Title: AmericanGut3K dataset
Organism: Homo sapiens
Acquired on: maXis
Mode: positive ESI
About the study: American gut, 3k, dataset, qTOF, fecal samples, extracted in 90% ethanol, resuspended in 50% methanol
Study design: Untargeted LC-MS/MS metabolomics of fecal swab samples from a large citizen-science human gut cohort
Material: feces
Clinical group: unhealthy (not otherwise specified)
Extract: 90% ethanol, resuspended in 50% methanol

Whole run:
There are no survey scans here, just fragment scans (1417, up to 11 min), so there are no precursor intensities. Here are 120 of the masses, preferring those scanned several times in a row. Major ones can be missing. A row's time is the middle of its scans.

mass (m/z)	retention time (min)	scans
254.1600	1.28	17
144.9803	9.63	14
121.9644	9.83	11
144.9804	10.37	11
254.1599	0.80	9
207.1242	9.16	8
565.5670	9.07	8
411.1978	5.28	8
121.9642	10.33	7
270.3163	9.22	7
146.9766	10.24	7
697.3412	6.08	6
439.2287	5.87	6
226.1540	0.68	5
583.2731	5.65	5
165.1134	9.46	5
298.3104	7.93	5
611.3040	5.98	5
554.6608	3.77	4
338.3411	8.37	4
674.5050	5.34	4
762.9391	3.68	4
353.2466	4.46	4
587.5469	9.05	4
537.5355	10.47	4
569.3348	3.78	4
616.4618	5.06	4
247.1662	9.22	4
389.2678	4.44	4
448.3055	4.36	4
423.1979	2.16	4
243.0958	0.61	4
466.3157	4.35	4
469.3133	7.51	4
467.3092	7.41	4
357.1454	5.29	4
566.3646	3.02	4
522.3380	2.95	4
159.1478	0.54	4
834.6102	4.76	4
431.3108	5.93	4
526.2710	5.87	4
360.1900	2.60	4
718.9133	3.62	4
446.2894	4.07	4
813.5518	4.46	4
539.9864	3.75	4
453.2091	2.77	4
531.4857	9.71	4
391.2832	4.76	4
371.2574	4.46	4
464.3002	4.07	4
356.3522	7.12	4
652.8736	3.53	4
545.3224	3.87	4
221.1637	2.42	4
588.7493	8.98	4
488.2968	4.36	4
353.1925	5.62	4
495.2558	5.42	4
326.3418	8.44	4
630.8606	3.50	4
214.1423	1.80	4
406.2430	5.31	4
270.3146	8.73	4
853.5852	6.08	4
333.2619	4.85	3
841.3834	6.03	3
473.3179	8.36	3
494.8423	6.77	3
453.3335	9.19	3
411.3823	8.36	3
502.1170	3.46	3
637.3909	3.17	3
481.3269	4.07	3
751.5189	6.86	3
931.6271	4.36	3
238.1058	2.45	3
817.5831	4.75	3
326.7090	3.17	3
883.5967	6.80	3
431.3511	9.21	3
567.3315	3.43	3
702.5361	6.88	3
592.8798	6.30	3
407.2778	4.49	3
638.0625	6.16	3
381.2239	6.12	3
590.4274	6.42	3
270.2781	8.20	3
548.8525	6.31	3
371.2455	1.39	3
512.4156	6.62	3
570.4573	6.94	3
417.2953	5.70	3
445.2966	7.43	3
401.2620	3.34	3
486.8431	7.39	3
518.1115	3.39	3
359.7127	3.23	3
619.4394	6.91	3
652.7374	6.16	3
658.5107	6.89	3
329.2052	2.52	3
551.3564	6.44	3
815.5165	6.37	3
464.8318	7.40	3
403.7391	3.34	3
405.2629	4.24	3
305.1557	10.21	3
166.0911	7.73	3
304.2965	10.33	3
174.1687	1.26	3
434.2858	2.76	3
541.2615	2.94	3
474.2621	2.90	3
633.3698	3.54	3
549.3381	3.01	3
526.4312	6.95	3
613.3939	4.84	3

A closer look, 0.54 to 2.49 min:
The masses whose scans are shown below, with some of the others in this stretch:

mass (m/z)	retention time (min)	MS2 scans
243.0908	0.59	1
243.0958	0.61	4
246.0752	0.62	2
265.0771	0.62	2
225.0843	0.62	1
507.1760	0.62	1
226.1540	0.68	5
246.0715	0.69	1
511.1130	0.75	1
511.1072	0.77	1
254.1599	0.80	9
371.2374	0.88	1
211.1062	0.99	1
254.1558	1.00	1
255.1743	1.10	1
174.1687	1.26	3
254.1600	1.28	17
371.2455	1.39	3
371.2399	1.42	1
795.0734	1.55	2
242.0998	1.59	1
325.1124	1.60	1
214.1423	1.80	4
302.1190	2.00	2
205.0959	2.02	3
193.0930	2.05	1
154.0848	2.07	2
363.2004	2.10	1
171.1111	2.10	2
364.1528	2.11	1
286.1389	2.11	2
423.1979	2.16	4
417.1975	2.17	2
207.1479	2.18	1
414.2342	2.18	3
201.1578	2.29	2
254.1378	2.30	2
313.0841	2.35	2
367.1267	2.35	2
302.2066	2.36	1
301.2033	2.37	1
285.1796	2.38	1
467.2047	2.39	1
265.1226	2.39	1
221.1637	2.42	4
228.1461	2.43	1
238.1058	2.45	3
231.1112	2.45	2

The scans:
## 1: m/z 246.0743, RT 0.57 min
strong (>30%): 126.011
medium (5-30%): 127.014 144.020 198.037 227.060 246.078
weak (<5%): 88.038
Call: Reads as iron adduct ion (FeC10H22OS+). Confidence 0.53.

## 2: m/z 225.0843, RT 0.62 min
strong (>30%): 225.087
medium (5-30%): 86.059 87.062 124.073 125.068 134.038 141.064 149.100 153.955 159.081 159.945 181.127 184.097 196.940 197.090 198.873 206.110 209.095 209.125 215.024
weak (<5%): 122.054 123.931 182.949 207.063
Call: Neutral losses: CO to 197.090. Low-mass fragments fit 86.059 C4H8NO+.

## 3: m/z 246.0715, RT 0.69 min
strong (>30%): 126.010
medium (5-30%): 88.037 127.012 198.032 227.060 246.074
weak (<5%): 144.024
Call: Reads as iron adduct ion (FeC10H22OS+). Confidence 0.53.

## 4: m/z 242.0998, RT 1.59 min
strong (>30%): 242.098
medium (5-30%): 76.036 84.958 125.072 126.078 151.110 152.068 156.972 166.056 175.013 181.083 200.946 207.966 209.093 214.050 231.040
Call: Composition C9H17NNaO5+; not identified further. This ion alone may not settle the call.

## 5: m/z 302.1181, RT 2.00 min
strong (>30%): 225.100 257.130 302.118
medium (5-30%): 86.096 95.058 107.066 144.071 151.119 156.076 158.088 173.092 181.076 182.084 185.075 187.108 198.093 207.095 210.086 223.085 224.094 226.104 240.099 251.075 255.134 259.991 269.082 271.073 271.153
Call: Low-mass fragments fit 86.096 C5H12N+.

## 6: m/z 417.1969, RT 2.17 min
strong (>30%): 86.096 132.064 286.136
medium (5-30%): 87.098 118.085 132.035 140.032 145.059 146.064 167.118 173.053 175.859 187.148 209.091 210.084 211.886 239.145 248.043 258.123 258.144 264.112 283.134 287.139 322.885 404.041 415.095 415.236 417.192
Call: Tentative composition C17H29N4O8+. Confidence 0.64.
Possible structures for C17H28N4O8 [M+H]+ (probability):
CCC(C)C(NC(=O)C(CC(=O)O)NC(=O)CN)C(=O)N1CC(O)CC1C(=O)O (in silico) 20%
none of these 80%
Annotated peaks:
258.144: C11H20N3O4+
258.123: C14H16N3O2+
209.091: C10H13N2O3+
187.148: C14H19+
167.118: C9H15N2O+
145.059: C5H9N2O3+
86.096: C5H12N+

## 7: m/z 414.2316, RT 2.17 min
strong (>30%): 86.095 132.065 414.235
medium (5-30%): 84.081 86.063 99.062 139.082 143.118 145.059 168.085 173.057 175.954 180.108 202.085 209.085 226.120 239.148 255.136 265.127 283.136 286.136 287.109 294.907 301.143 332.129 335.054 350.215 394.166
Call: Neutral losses: CH2O2 + H2O to 350.215. Low-mass fragments fit 145.059 C5H9N2O3+, 143.118 C7H15N2O+, 132.065 C5H10NO3+, 84.081 C5H10N+. Possible markers: 84.081 (lysine or pipecolate immonium).

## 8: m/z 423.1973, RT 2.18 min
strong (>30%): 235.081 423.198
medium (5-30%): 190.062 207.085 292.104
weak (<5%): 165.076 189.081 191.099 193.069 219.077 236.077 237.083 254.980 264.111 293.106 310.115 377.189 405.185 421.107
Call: Tentative composition C18H27N6O6+. Confidence 0.68.
Annotated peaks:
423.198: C18H27N6O6+ precursor
405.185: C18H25N6O5+ (loss of H2O)
310.115: C12H16N5O5+
292.104: C12H14N5O4+
264.111: C16H14N3O+
236.077: C9H10N5O3+
235.081: C10H11N4O3+
219.077: C11H11N2O3+
207.085: C8H15O6+
190.062: C11H10O3+•

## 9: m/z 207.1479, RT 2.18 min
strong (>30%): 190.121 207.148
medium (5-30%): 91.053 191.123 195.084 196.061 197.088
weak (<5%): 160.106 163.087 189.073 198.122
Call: Tentative composition C12H19N2O+. This scan alone may not settle the call. Confidence 0.69.
Annotated peaks:
207.148: C12H19N2O+ precursor
190.121: C12H16NO+ (loss of NH3)
163.087: C9H11N2O+ (loss of C3H8)
91.053: C7H7+

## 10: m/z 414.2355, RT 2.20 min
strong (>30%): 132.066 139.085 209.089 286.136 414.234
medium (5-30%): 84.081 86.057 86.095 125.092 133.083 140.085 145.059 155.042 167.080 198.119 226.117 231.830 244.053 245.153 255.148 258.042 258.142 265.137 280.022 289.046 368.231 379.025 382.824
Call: Neutral losses: CH2O2 to 368.231. Low-mass fragments fit 145.059 C5H9N2O3+, 132.066 C5H10NO3+, 84.081 C5H10N+. Possible markers: 84.081 (lysine or pipecolate immonium).

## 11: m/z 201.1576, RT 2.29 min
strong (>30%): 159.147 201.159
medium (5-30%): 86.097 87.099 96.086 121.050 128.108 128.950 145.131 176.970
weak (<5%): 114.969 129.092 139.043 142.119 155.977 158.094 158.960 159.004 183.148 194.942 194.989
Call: Neutral losses: C2H2O to 159.147.

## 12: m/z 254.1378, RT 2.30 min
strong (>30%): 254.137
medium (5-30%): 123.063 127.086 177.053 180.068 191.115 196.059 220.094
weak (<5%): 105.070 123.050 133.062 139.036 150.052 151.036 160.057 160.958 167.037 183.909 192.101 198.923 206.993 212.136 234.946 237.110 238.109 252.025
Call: Neutral losses: NH3 to 237.110. Low-mass fragments fit 105.070 C8H9+.

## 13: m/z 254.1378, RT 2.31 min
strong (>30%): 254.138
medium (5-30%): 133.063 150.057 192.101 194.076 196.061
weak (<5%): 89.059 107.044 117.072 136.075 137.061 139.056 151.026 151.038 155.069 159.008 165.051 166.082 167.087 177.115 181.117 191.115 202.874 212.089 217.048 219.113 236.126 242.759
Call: Neutral losses: H2O to 236.126. Low-mass fragments fit 89.059 C4H9O2+. Possible markers: 89.059 (polyethylene glycol unit).

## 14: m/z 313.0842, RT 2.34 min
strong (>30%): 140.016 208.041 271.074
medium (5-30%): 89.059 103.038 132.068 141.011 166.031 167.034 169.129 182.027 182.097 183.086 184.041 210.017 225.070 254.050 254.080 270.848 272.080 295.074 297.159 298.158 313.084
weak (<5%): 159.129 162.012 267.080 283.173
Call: Likely Acetaminophen mercapturate, CC(=O)Nc1ccc(O)c(SCC(NC(C)=O)C(=O)O)c1 (C13H16N2O5S, [M+H]+). Confidence 0.70.
Possible structures for C13H16N2O5S [M+H]+ (probability):
Acetaminophen mercapturate, CC(=O)Nc1ccc(O)c(SCC(NC(C)=O)C(=O)O)c1 70%
none of these 30%
Annotated peaks:
313.084: C13H17N2O5S+ precursor
295.074: C13H15N2O4S+ (loss of H2O)
271.074: C11H15N2O4S+ (loss of C2H2O)
267.080: C12H15N2O3S+ (loss of CH2O2)
225.070: C10H13N2O2S+ (loss of C3H4O3)
208.041: C10H10NO2S+
184.041: C8H10NO2S+ (*Sc1cc(NC(C)=O)ccc1O)
182.027: C8H8NO2S+ (*Sc1cc(NC(C)=O)ccc1O)
166.031: C8H8NOS+
141.011: C5H5N2OS+
140.016: C6H6NOS+
103.038: C4H7O3+
89.059: C4H9O2+

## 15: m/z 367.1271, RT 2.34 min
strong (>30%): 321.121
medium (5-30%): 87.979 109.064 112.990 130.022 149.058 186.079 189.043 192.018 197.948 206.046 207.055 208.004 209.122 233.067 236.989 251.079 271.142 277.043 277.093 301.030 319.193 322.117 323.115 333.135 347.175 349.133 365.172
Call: Tentative composition C20H19N2O5+. This scan alone may not settle the call. Confidence 0.78.
Annotated peaks:
321.121: C19H17N2O3+ (loss of CH2O2)
277.093: C14H15NO5+•
251.079: C15H11N2O2+
233.067: C12H11NO4+•
207.055: C13H7N2O+
149.058: C9H9O2+
109.064: C7H9O+

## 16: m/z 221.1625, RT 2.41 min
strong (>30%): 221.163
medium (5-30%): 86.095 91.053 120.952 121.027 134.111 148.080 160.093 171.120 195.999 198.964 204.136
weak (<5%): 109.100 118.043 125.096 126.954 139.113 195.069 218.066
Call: Neutral losses: NH3 to 204.136. Low-mass fragments fit 109.100 C8H13+.

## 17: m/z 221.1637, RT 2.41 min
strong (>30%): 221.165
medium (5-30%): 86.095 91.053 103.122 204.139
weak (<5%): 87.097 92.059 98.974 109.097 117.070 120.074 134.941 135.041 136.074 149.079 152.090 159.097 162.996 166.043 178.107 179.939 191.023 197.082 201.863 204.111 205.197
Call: Tentative composition C13H21N2O+. This scan alone may not settle the call.

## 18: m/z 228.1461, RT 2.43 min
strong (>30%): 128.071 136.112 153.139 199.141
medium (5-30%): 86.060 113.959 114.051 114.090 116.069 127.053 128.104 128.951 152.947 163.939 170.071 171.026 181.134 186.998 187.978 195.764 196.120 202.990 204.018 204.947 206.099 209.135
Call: Neutral losses: CH4O to 196.120. Low-mass fragments fit 153.139 C9H17N2+, 136.112 C9H14N+.

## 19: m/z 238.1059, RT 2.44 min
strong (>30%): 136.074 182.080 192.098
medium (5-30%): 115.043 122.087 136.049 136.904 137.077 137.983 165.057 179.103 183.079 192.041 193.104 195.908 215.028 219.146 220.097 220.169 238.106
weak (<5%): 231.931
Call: Tentative composition C12H16NO4+. This scan alone may not settle the call.

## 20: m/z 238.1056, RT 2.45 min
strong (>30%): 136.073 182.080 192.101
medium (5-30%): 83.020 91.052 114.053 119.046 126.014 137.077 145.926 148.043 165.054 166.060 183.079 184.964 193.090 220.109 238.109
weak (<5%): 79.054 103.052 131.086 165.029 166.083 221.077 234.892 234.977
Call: C12H16NO4+; most likely C12H15NO4 as [M+H]+. No structure assigned. This scan alone may not settle the call. Confidence 0.74.
Annotated peaks:
238.109: C12H16NO4+ precursor
192.101: C11H14NO2+ (loss of CH2O2)
182.080: C9H12NO3+ (loss of C3H4O)
165.054: C9H9O3+ (loss of C3H7NO)
131.086: C10H11+
79.054: C6H7+

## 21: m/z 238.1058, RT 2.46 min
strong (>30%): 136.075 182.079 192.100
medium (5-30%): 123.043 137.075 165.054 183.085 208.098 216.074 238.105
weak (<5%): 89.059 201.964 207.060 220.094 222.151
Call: C12H16NO4+; most likely C12H15NO4 as [M+H]+. No structure assigned. This scan alone may not settle the call. Confidence 0.71.
Annotated peaks:
238.105: C12H16NO4+ precursor
192.100: C11H14NO2+ (loss of CH2O2)
165.054: C9H9O3+ (loss of C3H7NO)
136.075: C8H10NO+
123.043: C7H7O2+
89.059: C4H9O2+

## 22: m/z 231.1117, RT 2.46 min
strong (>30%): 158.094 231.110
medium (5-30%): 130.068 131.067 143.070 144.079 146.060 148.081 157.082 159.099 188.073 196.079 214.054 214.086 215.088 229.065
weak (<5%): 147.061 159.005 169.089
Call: Composition C13H15N2O2+; not identified further. This scan alone may not settle the call. Much of the strong signal is not assigned to this ion.

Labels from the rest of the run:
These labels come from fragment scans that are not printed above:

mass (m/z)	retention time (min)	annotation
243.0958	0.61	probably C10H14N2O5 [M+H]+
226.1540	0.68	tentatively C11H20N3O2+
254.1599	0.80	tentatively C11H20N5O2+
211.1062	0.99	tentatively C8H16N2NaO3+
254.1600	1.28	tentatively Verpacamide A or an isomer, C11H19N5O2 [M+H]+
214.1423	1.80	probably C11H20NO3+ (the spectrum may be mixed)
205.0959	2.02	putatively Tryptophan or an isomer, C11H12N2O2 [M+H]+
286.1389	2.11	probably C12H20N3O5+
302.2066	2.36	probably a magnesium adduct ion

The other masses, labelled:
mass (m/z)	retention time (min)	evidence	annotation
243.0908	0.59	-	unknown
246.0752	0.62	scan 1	probably an iron adduct ion
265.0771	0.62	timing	probably [M+Na]+ of the molecule that gives 243.0958 (C10H14N2O5)
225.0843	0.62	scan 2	unknown
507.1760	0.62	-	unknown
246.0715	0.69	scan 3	probably an iron adduct ion
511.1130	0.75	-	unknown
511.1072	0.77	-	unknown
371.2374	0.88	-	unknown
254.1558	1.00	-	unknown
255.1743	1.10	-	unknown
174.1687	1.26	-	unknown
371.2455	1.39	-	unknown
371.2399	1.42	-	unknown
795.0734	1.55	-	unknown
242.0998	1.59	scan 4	probably C9H17NNaO5+
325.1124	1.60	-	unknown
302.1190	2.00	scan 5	unknown
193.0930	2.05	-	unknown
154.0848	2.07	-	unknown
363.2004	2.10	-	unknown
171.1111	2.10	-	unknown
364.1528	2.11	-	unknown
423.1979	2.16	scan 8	tentatively C18H27N6O6+
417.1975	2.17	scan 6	tentatively C17H29N4O8+
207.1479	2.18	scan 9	tentatively C12H19N2O+
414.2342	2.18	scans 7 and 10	unknown
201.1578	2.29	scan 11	unknown
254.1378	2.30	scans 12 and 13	unknown
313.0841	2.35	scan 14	likely Acetaminophen mercapturate, C13H16N2O5S [M+H]+
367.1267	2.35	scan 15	tentatively C20H19N2O5+
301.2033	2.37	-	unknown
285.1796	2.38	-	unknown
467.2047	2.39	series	likely an ethoxylated polymer, in a series 44.026 Da apart in neutral mass
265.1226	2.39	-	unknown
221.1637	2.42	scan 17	tentatively C13H21N2O+
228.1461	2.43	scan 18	unknown
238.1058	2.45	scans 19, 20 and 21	probably C12H15NO4 [M+H]+
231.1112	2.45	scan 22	probably C13H15N2O2+ (the spectrum may be mixed)

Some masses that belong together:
- At 0.61 min, 2 masses probably come from one molecule, C10H14N2O5: 243.0958 [M+H]+ and 265.0771 [M+Na]+.